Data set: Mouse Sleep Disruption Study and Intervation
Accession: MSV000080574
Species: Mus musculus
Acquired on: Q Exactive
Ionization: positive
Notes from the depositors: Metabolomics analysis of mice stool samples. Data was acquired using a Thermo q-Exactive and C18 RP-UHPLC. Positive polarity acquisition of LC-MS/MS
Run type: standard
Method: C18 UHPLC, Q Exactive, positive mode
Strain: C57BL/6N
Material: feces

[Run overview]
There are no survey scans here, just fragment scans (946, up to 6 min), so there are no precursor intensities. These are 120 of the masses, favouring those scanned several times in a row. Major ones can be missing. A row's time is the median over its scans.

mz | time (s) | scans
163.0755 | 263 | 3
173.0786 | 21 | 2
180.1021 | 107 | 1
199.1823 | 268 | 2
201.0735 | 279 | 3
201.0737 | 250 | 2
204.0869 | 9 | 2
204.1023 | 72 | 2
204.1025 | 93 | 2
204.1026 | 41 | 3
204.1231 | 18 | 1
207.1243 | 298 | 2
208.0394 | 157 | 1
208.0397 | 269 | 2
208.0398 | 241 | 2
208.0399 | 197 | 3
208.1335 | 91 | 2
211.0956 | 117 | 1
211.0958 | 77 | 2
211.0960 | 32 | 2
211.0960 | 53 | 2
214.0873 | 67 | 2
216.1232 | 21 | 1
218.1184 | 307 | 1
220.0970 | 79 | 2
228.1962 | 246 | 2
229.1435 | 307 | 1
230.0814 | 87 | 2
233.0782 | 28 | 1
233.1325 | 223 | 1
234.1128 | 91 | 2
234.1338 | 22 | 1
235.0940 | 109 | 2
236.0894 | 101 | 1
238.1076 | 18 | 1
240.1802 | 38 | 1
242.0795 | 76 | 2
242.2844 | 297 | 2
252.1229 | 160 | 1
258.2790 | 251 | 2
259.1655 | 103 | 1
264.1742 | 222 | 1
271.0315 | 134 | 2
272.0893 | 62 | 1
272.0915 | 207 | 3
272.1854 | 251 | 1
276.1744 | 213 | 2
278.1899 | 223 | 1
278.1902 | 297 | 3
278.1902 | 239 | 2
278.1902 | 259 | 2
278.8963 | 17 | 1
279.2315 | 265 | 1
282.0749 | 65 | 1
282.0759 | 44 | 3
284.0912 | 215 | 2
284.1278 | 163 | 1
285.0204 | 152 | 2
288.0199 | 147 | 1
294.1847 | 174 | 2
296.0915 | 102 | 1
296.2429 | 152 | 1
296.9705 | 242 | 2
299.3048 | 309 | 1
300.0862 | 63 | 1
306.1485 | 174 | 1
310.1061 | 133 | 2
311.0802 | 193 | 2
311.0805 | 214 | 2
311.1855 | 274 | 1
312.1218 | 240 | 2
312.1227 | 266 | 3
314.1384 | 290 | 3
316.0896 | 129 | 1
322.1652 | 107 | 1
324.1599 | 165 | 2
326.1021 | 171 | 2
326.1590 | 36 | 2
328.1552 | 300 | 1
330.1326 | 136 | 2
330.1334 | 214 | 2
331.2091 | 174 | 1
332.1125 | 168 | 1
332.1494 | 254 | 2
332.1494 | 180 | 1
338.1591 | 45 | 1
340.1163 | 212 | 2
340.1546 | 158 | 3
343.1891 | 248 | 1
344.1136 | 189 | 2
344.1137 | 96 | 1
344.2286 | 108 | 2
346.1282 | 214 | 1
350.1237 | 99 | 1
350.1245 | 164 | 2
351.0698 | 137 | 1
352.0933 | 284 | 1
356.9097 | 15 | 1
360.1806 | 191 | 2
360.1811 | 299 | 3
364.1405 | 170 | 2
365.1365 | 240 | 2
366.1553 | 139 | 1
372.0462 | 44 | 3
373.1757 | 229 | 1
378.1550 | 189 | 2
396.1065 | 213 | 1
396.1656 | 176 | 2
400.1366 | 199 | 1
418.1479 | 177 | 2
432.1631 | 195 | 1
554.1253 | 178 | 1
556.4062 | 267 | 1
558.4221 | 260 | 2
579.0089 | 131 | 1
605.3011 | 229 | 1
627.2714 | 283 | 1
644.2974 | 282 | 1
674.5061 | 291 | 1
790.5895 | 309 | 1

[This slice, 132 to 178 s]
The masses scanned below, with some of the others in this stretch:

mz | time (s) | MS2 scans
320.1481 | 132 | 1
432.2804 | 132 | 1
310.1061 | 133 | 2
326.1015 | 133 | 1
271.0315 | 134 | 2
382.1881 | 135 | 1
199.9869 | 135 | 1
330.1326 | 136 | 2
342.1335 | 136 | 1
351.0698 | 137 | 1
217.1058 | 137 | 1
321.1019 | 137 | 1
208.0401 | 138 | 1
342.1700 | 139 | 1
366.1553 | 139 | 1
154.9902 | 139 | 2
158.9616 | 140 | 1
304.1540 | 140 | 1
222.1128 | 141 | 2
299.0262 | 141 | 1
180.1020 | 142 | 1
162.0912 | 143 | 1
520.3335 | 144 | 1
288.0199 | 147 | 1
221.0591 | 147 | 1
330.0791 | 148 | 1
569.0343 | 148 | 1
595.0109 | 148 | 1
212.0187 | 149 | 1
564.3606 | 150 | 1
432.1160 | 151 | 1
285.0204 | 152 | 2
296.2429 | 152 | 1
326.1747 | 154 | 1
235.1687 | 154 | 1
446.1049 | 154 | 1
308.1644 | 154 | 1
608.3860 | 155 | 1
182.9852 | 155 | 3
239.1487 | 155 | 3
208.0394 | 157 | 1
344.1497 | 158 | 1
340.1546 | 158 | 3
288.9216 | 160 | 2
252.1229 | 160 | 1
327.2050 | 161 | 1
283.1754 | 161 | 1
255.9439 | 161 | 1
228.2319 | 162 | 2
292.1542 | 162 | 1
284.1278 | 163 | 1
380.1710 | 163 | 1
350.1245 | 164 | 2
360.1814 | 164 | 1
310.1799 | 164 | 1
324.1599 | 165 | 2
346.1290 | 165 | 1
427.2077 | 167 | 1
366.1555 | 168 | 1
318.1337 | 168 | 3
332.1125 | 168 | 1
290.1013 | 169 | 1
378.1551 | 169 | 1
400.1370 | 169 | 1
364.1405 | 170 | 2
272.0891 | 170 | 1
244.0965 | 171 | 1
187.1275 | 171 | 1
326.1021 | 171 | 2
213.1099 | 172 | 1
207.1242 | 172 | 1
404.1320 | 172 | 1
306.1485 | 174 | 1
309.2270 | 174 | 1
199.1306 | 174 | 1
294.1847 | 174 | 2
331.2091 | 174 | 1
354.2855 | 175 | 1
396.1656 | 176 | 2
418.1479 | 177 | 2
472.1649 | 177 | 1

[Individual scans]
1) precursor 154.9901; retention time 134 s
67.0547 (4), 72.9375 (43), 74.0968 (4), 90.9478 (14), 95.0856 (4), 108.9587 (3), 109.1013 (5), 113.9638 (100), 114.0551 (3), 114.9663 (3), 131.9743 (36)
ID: Reads as inorganic or metal-containing ion.

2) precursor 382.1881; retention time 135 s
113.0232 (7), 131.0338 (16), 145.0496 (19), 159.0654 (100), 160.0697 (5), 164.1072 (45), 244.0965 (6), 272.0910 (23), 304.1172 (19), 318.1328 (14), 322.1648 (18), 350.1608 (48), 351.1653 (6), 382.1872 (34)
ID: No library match. Tentative formulas, best first: C19H28NO7+ 0.08. Neutral losses: CH4O to 350.1608. Small ions: 113.0232 C5H5O3+.

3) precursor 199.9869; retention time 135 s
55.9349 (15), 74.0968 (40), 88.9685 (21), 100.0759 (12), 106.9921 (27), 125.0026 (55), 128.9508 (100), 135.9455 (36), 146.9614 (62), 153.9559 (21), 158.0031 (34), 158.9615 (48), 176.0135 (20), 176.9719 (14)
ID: Likely iron adduct ion: FeC5H8N2O3+.

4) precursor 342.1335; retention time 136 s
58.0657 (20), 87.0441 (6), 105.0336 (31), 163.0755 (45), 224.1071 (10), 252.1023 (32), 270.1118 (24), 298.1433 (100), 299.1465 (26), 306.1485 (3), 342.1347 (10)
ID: Ion formula probably C19H20NO5+.
Fragment ions: m/z 58.0657 C3H8N+; m/z 87.0441 C4H7O2+; m/z 105.0336 C7H5O+; m/z 163.0755 C10H11O2+ loss of C9H9NO3; m/z 224.1071 C15H14NO+ loss of C4H6O4; m/z 252.1023 C16H14NO2+ loss of C3H6O3; m/z 270.1118 C16H16NO3+ loss of C3H4O2; m/z 298.1433 C18H20NO3+ loss of CO2; m/z 342.1347 C19H20NO5+ precursor

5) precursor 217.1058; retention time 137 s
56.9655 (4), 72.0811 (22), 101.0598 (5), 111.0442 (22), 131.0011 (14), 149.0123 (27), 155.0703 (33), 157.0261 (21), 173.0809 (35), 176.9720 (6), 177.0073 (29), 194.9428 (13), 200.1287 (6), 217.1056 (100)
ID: The ion is C10H17O5+. A better scan would help confirm this.

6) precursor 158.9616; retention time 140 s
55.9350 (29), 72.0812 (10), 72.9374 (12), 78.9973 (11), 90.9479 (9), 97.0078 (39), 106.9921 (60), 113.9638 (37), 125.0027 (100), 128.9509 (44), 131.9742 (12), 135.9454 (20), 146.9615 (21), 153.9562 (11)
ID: Reads as salt cluster ion.

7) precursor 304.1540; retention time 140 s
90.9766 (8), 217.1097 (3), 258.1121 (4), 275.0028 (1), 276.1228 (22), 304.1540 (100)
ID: Likely formula C17H21NO4 ([M+H]+, ion C17H22NO4+). A better scan would help confirm this.
Fragment ions: m/z 217.1097 C13H15NO2+•; m/z 258.1121 C15H16NO3+ loss of C2H6O; m/z 276.1228 C15H18NO4+ loss of C2H4; m/z 304.1540 C17H22NO4+ precursor

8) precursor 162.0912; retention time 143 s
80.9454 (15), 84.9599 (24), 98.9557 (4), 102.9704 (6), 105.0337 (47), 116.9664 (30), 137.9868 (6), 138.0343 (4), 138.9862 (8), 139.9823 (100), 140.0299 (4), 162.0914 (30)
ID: The ion is C10H12NO+. Much of the strong signal is not assigned to this ion.

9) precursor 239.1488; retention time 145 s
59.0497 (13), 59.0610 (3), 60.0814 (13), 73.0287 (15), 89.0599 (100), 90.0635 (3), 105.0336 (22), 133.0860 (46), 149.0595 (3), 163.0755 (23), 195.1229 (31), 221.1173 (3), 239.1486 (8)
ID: [M+H]+ of C10H22O6, probably pentaethylene glycol, OCCOCCOCCOCCOCCO.
Candidates for C10H22O6 [M+H]+, with the chance of each: 0.75 pentaethylene glycol, OCCOCCOCCOCCOCCO; 0.25 not listed
Fragment ions: m/z 59.0497 C3H7O+ loss of C7H16O5; m/z 73.0287 C3H5O2+; m/z 89.0599 C4H9O2+ (piece *CCOCCO); m/z 105.0336 C7H5O+; m/z 133.0860 C6H13O3+ (piece *CCOCCOCCO); m/z 195.1229 C8H19O5+ loss of C2H4O; m/z 239.1486 C10H23O6+ precursor

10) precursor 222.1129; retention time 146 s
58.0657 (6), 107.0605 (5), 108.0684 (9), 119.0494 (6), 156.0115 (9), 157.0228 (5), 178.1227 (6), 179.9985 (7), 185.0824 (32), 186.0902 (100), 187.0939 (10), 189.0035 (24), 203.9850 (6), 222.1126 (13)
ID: Ion formula probably C12H16NO3+.
Fragment ions: m/z 58.0657 C3H8N+ loss of C9H8O3; m/z 119.0494 C8H7O+ loss of C4H9NO2; m/z 178.1227 C11H16NO+ loss of CO2; m/z 186.0902 C12H12NO+ loss of 2 H2O; m/z 222.1126 C12H16NO3+ precursor

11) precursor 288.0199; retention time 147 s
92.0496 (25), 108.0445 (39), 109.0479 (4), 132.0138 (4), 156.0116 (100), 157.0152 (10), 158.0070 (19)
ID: Tentatively Cc1onc(NS(=O)(=O)c2ccc(N)cc2)c1Cl (C10H10ClN3O3S, [M+H]+).
Candidates for C10H10ClN3O3S [M+H]+, with the chance of each: 0.67 Cc1onc(NS(=O)(=O)c2ccc(N)cc2)c1Cl; 0.33 not listed
Fragment ions: m/z 92.0496 C6H6N+ loss of C4H5ClN2O3S; m/z 108.0445 C6H6NO+ loss of C4H5ClN2O2S; m/z 156.0116 C6H6NO2S+ loss of C4H5ClN2O

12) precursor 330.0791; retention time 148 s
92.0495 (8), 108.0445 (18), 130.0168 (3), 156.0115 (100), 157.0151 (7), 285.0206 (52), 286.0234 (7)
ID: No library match. Tentative formulas, best first: C17H16NO4S+ 0.69. Top candidate: [M+H]+ of C17H15NO4S. Under C17H16NO4S+: peaks explained: 285.0206 C15H9O4S+, 156.0115 C6H6NO2S+, 108.0445 C6H6NO+, 92.0495 C6H6N+. Neutral losses: C2H7N to 285.0206.

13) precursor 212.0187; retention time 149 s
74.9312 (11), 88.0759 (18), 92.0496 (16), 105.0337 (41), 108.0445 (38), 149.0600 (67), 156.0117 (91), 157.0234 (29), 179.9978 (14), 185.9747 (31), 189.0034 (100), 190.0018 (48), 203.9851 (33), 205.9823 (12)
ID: Likely iron adduct ion: FeC8H14NS+. A better scan would help confirm this.

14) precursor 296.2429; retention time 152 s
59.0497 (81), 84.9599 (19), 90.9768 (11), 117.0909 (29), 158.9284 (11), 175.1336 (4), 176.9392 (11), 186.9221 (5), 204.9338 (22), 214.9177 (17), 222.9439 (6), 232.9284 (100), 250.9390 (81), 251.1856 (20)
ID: Ion formula probably C14H34NO5+. Much of the strong signal is not assigned to this ion.

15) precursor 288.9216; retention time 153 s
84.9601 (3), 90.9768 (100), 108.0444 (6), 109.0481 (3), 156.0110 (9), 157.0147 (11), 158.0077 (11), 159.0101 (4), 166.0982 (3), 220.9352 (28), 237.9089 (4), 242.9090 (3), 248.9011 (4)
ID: Reads as inorganic or metal-containing ion. A better scan would help confirm this.

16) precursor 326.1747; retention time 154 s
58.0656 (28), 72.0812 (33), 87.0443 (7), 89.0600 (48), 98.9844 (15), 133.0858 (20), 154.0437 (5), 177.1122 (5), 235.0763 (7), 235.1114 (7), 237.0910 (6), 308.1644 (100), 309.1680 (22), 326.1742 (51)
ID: Likely formula C20H23NO3 ([M+H]+, ion C20H24NO3+).
Fragment ions: m/z 58.0656 C3H8N+; m/z 72.0812 C4H10N+; m/z 87.0443 C4H7O2+; m/z 235.1114 C17H15O+ loss of C3H9NO2; m/z 237.0910 C16H13O2+ loss of C4H11NO; m/z 308.1644 C20H22NO2+ loss of H2O; m/z 326.1742 C20H24NO3+ precursor

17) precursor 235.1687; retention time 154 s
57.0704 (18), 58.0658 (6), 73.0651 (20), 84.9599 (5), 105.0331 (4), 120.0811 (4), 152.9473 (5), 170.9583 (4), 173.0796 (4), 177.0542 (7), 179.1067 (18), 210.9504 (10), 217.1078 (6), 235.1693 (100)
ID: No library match. No confident formula. Neutral losses: C4H8 to 179.1067. Small ions: 58.0658 C3H8N+, 57.0704 C4H9+.

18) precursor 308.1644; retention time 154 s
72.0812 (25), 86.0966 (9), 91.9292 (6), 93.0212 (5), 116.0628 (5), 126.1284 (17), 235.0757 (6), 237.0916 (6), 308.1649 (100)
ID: The ion is C20H22NO2+. A better scan would help confirm this.
Fragment ions: m/z 72.0812 C4H10N+; m/z 86.0966 C5H12N+; m/z 93.0212 C5H3NO+•; m/z 116.0628 C9H8+•; m/z 126.1284 C8H16N+ loss of C12H6O2; m/z 235.0757 C16H11O2+ loss of C4H11N; m/z 237.0916 C16H13O2+ loss of C4H9N; m/z 308.1649 C20H22NO2+ precursor

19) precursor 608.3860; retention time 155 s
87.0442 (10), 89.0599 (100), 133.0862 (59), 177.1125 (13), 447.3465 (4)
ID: Tentatively HO-PEG13-OH, OCCOCCOCCOCCOCCOCCOCCOCCOCCOCCOCCOCCOCCO (C26H54O14, [M+NH4]+).
Candidates for C26H54O14 [M+NH4]+, with the chance of each: 0.67 HO-PEG13-OH, OCCOCCOCCOCCOCCOCCOCCOCCOCCOCCOCCOCCOCCO; 0.33 not listed
Fragment ions: m/z 87.0442 C4H7O2+; m/z 89.0599 C4H9O2+; m/z 133.0862 C6H13O3+; m/z 177.1125 C8H17O4+

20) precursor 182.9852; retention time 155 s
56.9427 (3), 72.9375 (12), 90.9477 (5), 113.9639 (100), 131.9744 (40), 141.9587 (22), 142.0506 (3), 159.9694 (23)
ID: Reads as inorganic or metal-containing ion.

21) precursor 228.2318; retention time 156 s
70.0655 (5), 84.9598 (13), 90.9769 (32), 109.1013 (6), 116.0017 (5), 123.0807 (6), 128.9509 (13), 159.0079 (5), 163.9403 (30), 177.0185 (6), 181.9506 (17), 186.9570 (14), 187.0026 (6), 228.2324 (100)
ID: Ion formula probably C14H30NO+. This spectrum alone may not be enough to confirm it. Much of the strong signal is not assigned to this ion.

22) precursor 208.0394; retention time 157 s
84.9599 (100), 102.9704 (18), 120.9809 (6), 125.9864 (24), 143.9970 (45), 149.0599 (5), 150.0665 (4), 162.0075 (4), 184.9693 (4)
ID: Likely calcium adduct ion: CaC7H10N3O2+.

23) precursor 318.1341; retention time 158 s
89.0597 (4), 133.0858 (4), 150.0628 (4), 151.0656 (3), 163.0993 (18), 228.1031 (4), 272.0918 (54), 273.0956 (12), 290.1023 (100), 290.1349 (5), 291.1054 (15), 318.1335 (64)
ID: Likely formula C17H19NO5 ([M+H]+, ion C17H20NO5+).
Fragment ions: m/z 163.0993 C10H13NO+•; m/z 272.0918 C15H14NO4+ loss of C2H6O; m/z 290.1023 C15H16NO5+ loss of C2H4; m/z 318.1335 C17H20NO5+ precursor

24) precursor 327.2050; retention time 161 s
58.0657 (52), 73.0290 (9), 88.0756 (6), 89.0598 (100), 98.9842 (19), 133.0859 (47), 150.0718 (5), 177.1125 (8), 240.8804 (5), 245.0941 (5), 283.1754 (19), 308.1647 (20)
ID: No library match. No confident formula. Small ions: 89.0598 C4H9O2+, 88.0756 C4H10NO+, 73.0290 C3H5O2+, 58.0657 C3H8N+.

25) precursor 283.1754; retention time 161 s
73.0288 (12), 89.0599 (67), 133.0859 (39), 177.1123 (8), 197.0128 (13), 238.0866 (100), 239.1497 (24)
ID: The ion is C12H27O7+. Likely class: Organooxygen compounds. A better scan would help confirm this.
Fragment ions: m/z 73.0288 C3H5O2+; m/z 89.0599 C4H9O2+ loss of C8H18O5; m/z 133.0859 C6H13O3+ loss of C6H14O4; m/z 177.1123 C8H17O4+ loss of C4H10O3; m/z 239.1497 C10H23O6+ loss of C2H4O

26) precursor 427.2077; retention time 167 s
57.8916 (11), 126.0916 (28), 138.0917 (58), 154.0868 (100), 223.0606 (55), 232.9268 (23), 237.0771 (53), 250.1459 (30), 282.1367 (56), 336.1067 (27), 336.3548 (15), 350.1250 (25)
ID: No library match. Tentative formulas, best first: C20H31N2O8+ 0.15.

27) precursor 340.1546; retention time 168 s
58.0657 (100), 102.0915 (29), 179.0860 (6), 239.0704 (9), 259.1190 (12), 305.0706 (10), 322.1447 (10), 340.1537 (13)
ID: Ion formula probably C20H22NO4+. A better scan would help confirm this.
Fragment ions: m/z 58.0657 C3H8N+; m/z 102.0915 C5H12NO+; m/z 179.0860 C14H11+ loss of C6H11NO4; m/z 239.0704 C15H11O3+ loss of C5H11NO; m/z 259.1190 C15H17NO3+•; m/z 322.1447 C20H20NO3+ loss of H2O; m/z 340.1537 C20H22NO4+ precursor

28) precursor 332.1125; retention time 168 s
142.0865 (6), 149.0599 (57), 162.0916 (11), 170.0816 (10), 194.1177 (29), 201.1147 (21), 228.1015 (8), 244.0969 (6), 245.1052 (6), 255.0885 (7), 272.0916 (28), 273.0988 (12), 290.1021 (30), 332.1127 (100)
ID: Likely formula C17H17NO6 ([M+H]+, ion C17H18NO6+). A better scan would help confirm this.
Fragment ions: m/z 142.0865 C7H12NO2+ loss of C10H6O4; m/z 149.0599 C9H9O2+ loss of C8H9NO4; m/z 162.0916 C10H12NO+ loss of C7H6O5; m/z 170.0816 C8H12NO3+ loss of C9H6O3; m/z 201.1147 C13H15NO+•; m/z 228.1015 C14H14NO2+ loss of C3H4O4; m/z 244.0969 C14H14NO3+ loss of C3H4O3; m/z 245.1052 C14H15NO3+•; m/z 272.0916 C15H14NO4+ loss of C2H4O2; m/z 273.0988 C15H15NO4+•; m/z 290.1021 C15H16NO5+ loss of C2H2O; m/z 332.1127 C17H18NO6+ precursor

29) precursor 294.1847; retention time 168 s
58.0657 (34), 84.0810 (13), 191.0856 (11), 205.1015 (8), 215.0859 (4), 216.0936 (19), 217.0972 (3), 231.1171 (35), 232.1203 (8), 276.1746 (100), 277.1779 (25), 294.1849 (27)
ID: [M+H]+ of C20H23NO, probably E-10-Hydroxyamitriptyline, CN(C)CCC=C1c2ccccc2CC(O)c2ccccc21.
Candidates for C20H23NO [M+H]+, with the chance of each: 0.73 E-10-Hydroxyamitriptyline, CN(C)CCC=C1c2ccccc2CC(O)c2ccccc21; 0.05 CN(C)CCCC1(O)c2ccccc2C=Cc2ccccc21; 0.22 not listed
Fragment ions: m/z 58.0657 C3H8N+ dimethyliminium; m/z 84.0810 C5H10N+; m/z 191.0856 C15H11+ loss of C5H13NO; m/z 205.1015 C16H13+ loss of C4H11NO; m/z 216.0936 C17H12+•; m/z 231.1171 C18H15+; m/z 276.1746 C20H22N+ loss of H2O; m/z 294.1849 C20H24NO+ precursor

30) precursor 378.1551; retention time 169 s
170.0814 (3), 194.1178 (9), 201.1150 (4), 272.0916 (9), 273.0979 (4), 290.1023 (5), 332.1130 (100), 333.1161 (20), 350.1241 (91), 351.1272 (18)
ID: Ion formula probably C19H24NO7+.
Fragment ions: m/z 194.1178 C11H16NO2+ loss of C8H8O5; m/z 272.0916 C15H14NO4+ loss of C4H10O3; m/z 290.1023 C15H16NO5+ loss of C4H8O2; m/z 332.1130 C17H18NO6+ loss of C2H6O; m/z 350.1241 C17H20NO7+ loss of C2H4

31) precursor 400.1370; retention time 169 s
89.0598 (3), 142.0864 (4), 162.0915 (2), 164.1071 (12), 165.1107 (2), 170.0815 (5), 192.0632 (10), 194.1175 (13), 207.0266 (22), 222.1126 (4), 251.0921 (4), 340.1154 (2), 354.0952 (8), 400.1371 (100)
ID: Ion formula probably C19H23NNaO7+. This ion alone may not settle the call.
Fragment ions: m/z 89.0598 C4H9O2+; m/z 142.0864 C7H12NO2+; m/z 162.0915 C10H12NO+; m/z 164.1071 C10H14NO+; m/z 170.0815 C8H12NO3+; m/z 192.0632 C8H11NNaO3+; m/z 194.1175 C11H16NO2+; m/z 207.0266 C8H8NaO5+ loss of C11H15NO2; m/z 222.1126 C12H16NO3+ loss of C7H7NaO4; m/z 251.0921 C13H15O5+ loss of C6H8NNaO2; m/z 340.1154 C17H19NNaO5+ loss of C2H4O2; m/z 354.0952 C17H17NNaO6+ loss of C2H6O; m/z 400.1371 C19H23NNaO7+ precursor

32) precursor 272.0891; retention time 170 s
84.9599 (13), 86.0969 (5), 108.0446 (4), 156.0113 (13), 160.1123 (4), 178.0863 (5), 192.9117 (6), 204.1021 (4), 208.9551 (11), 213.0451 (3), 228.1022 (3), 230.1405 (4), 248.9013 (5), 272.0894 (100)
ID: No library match. No confident formula. Small ions: 160.1123 C11H14N+, 86.0969 C5H12N+.

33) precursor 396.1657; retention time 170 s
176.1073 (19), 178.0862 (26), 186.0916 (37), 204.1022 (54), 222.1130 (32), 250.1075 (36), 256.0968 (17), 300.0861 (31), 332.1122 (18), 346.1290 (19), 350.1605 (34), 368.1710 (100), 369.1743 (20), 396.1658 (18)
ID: Likely formula C19H25NO8 ([M+H]+, ion C19H26NO8+).
Fragment ions: m/z 176.1073 C11H14NO+; m/z 178.0862 C10H12NO2+; m/z 186.0916 C12H12NO+; m/z 204.1022 C12H14NO2+ loss of C7H12O6; m/z 222.1130 C12H16NO3+ loss of C7H10O5; m/z 250.1075 C13H16NO4+ loss of C6H10O4; m/z 300.0861 C16H14NO5+; m/z 332.1122 C17H18NO6+; m/z 346.1290 C18H20NO6+; m/z 350.1605 C18H24NO6+ loss of CH2O2; m/z 368.1710 C18H26NO7+ loss of CO; m/z 396.1658 C19H26NO8+ precursor

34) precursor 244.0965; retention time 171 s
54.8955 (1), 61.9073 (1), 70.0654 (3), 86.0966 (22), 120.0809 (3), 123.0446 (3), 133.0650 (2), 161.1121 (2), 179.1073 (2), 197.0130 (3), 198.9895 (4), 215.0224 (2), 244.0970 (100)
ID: Ion formula probably C14H14NO3+. This ion alone may not settle the call.

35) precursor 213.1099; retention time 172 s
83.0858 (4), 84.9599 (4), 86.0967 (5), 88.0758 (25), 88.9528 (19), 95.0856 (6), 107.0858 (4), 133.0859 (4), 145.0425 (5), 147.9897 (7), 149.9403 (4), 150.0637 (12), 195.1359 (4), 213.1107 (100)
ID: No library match. No confident formula. Small ions: 88.0758 C4H10NO+, 83.0858 C6H11+.

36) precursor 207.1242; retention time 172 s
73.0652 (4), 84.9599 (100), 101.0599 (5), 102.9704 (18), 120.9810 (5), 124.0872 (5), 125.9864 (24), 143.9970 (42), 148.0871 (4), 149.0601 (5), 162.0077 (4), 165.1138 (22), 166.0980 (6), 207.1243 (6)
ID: The ion is C10H15N4O+. This ion alone may not settle the call. Much of the strong signal is not assigned to this ion.

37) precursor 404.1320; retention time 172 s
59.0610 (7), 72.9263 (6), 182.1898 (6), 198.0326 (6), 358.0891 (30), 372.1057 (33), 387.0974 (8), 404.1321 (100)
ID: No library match. No confident formula. Neutral losses: CH4O to 372.1057, C2H6O to 358.0891. Small ions: 59.0610 C2H7N2+.

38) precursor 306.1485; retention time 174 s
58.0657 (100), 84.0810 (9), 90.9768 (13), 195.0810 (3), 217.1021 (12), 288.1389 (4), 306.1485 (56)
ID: Ion formula probably C20H20NO2+.
Fragment ions: m/z 58.0657 C3H8N+; m/z 84.0810 C5H10N+; m/z 217.1021 C17H13+ loss of C3H7NO2; m/z 306.1485 C20H20NO2+ precursor

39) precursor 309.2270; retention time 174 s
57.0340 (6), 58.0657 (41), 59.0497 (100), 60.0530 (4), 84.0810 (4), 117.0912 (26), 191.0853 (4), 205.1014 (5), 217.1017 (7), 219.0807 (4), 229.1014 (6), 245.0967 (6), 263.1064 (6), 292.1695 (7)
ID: Likely formula C15H32O6 ([M+H]+, ion C15H33O6+). A better scan would help confirm this.
Candidates for C15H32O6 [M+H]+, with the chance of each: 0.24 PPG (5), CC(O)COC(C)COC(C)COC(C)COC(C)CO; 0.76 not listed
Fragment ions: m/z 57.0340 C3H5O+; m/z 59.0497 C3H7O+; m/z 117.0912 C6H13O2+ loss of C9H20O4

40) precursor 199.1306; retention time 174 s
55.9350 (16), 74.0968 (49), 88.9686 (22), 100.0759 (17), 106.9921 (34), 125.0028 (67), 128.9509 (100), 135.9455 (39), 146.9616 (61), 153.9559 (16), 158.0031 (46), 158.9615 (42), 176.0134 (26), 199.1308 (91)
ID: Ion formula probably C9H20NaO3+. This ion alone may not settle the call. Much of the strong signal is not assigned to this ion.

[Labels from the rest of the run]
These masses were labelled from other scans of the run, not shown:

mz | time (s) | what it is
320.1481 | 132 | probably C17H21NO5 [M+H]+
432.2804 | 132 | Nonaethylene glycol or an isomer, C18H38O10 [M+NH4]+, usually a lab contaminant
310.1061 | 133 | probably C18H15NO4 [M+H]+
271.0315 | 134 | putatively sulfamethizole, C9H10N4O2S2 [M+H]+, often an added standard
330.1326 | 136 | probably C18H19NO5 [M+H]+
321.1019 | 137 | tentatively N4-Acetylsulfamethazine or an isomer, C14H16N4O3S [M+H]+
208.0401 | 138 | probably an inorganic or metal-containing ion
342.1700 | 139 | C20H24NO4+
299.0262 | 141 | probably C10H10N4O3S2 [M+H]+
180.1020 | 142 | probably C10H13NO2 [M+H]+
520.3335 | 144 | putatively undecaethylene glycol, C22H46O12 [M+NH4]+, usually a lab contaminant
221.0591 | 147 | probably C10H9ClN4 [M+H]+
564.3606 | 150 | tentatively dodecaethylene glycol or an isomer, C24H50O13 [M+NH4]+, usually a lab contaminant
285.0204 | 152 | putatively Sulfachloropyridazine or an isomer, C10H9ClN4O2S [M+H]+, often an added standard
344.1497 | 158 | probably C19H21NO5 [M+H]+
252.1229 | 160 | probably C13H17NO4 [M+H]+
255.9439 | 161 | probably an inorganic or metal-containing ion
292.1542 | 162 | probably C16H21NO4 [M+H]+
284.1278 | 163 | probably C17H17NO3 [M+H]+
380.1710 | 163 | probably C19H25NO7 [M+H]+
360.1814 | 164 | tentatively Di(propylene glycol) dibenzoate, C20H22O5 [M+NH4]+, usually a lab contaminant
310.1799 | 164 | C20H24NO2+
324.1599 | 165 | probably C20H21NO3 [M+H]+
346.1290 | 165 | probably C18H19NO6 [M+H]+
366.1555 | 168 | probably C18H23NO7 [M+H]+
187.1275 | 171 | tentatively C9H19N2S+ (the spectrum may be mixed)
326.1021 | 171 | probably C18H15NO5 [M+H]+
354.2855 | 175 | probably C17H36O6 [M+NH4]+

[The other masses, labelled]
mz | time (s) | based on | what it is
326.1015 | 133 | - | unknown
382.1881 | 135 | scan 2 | unknown
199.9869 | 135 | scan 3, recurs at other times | probably an iron adduct ion (perhaps background, or a peak's tail)
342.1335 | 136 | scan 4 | tentatively C19H20NO5+
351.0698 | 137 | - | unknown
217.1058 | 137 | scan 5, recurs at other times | probably C10H17O5+ (perhaps background, or a peak's tail)
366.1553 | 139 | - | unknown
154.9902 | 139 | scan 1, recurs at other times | probably an inorganic or metal-containing ion (perhaps background, or a peak's tail)
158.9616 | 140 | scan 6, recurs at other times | probably a salt cluster ion (perhaps background, or a peak's tail)
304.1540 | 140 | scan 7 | probably C17H21NO4 [M+H]+
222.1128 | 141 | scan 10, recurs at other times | tentatively C12H16NO3+ (perhaps background, or a peak's tail)
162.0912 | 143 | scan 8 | probably C10H12NO+ (the spectrum may be mixed)
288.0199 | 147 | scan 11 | tentatively Cc1onc(NS(=O)(=O)c2ccc(N)cc2)c1Cl, C10H10ClN3O3S [M+H]+, often an added standard
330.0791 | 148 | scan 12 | unknown
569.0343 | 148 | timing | probably [2M+H]+ of the molecule that gives 285.0204 (putatively Sulfachloropyridazine or an isomer), often an added standard
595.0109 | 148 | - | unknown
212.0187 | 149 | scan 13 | probably an iron adduct ion
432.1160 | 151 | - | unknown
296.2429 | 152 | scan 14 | tentatively C14H34NO5+ (the spectrum may be mixed)
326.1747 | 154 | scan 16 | probably C20H23NO3 [M+H]+
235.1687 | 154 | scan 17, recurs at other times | unknown (perhaps background, or a peak's tail)
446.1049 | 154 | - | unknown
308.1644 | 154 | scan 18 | probably C20H22NO2+
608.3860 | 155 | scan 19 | tentatively HO-PEG13-OH, C26H54O14 [M+NH4]+, usually a lab contaminant
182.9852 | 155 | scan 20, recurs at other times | probably an inorganic or metal-containing ion (perhaps background, or a peak's tail)
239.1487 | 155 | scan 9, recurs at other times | likely pentaethylene glycol, C10H22O6 [M+H]+, usually a lab contaminant (perhaps background, or a peak's tail)
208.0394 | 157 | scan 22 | probably a calcium adduct ion
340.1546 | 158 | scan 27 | tentatively C20H22NO4+
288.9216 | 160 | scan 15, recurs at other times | probably an inorganic or metal-containing ion (perhaps background, or a peak's tail)
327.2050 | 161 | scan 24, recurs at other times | unknown (perhaps background, or a peak's tail)
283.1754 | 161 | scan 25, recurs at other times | probably C12H27O7+ (perhaps background, or a peak's tail)
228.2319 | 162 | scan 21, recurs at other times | tentatively C14H30NO+ (the spectrum may be mixed) (perhaps background, or a peak's tail)
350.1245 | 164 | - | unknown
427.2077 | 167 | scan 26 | unknown
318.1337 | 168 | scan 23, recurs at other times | probably C17H19NO5 [M+H]+ (perhaps background, or a peak's tail)
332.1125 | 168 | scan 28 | probably C17H17NO6 [M+H]+
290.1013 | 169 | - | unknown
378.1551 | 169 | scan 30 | tentatively C19H24NO7+
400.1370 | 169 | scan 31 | tentatively C19H23NNaO7+
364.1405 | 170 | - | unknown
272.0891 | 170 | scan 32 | unknown
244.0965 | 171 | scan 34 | tentatively C14H14NO3+
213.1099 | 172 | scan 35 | unknown
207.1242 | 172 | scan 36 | probably C10H15N4O+ (the spectrum may be mixed)
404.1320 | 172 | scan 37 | unknown
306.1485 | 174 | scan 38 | tentatively C20H20NO2+
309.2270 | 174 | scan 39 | probably C15H32O6 [M+H]+
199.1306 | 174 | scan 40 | tentatively C9H20NaO3+ (the spectrum may be mixed)
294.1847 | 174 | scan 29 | likely E-10-Hydroxyamitriptyline, C20H23NO [M+H]+
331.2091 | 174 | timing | probably [M+Na]+ of the molecule that gives 309.2270 (C15H32O6)
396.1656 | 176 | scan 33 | probably C19H25NO8 [M+H]+
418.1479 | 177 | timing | probably [M+Na]+ of the molecule that gives 396.1656 (C19H25NO8)
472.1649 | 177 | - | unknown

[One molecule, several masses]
- At 152 s, 2 masses probably come from one molecule, putatively Sulfachloropyridazine or an isomer (C10H9ClN4O2S), often an added standard: 285.0204 [M+H]+ and 569.0343 [2M+H]+.
- At 174 s, 2 masses probably come from one molecule, C15H32O6: 309.2270 [M+H]+ and 331.2091 [M+Na]+.
- At 176 s, 2 masses probably come from one molecule, C19H25NO8: 396.1656 [M+H]+ and 418.1479 [M+Na]+.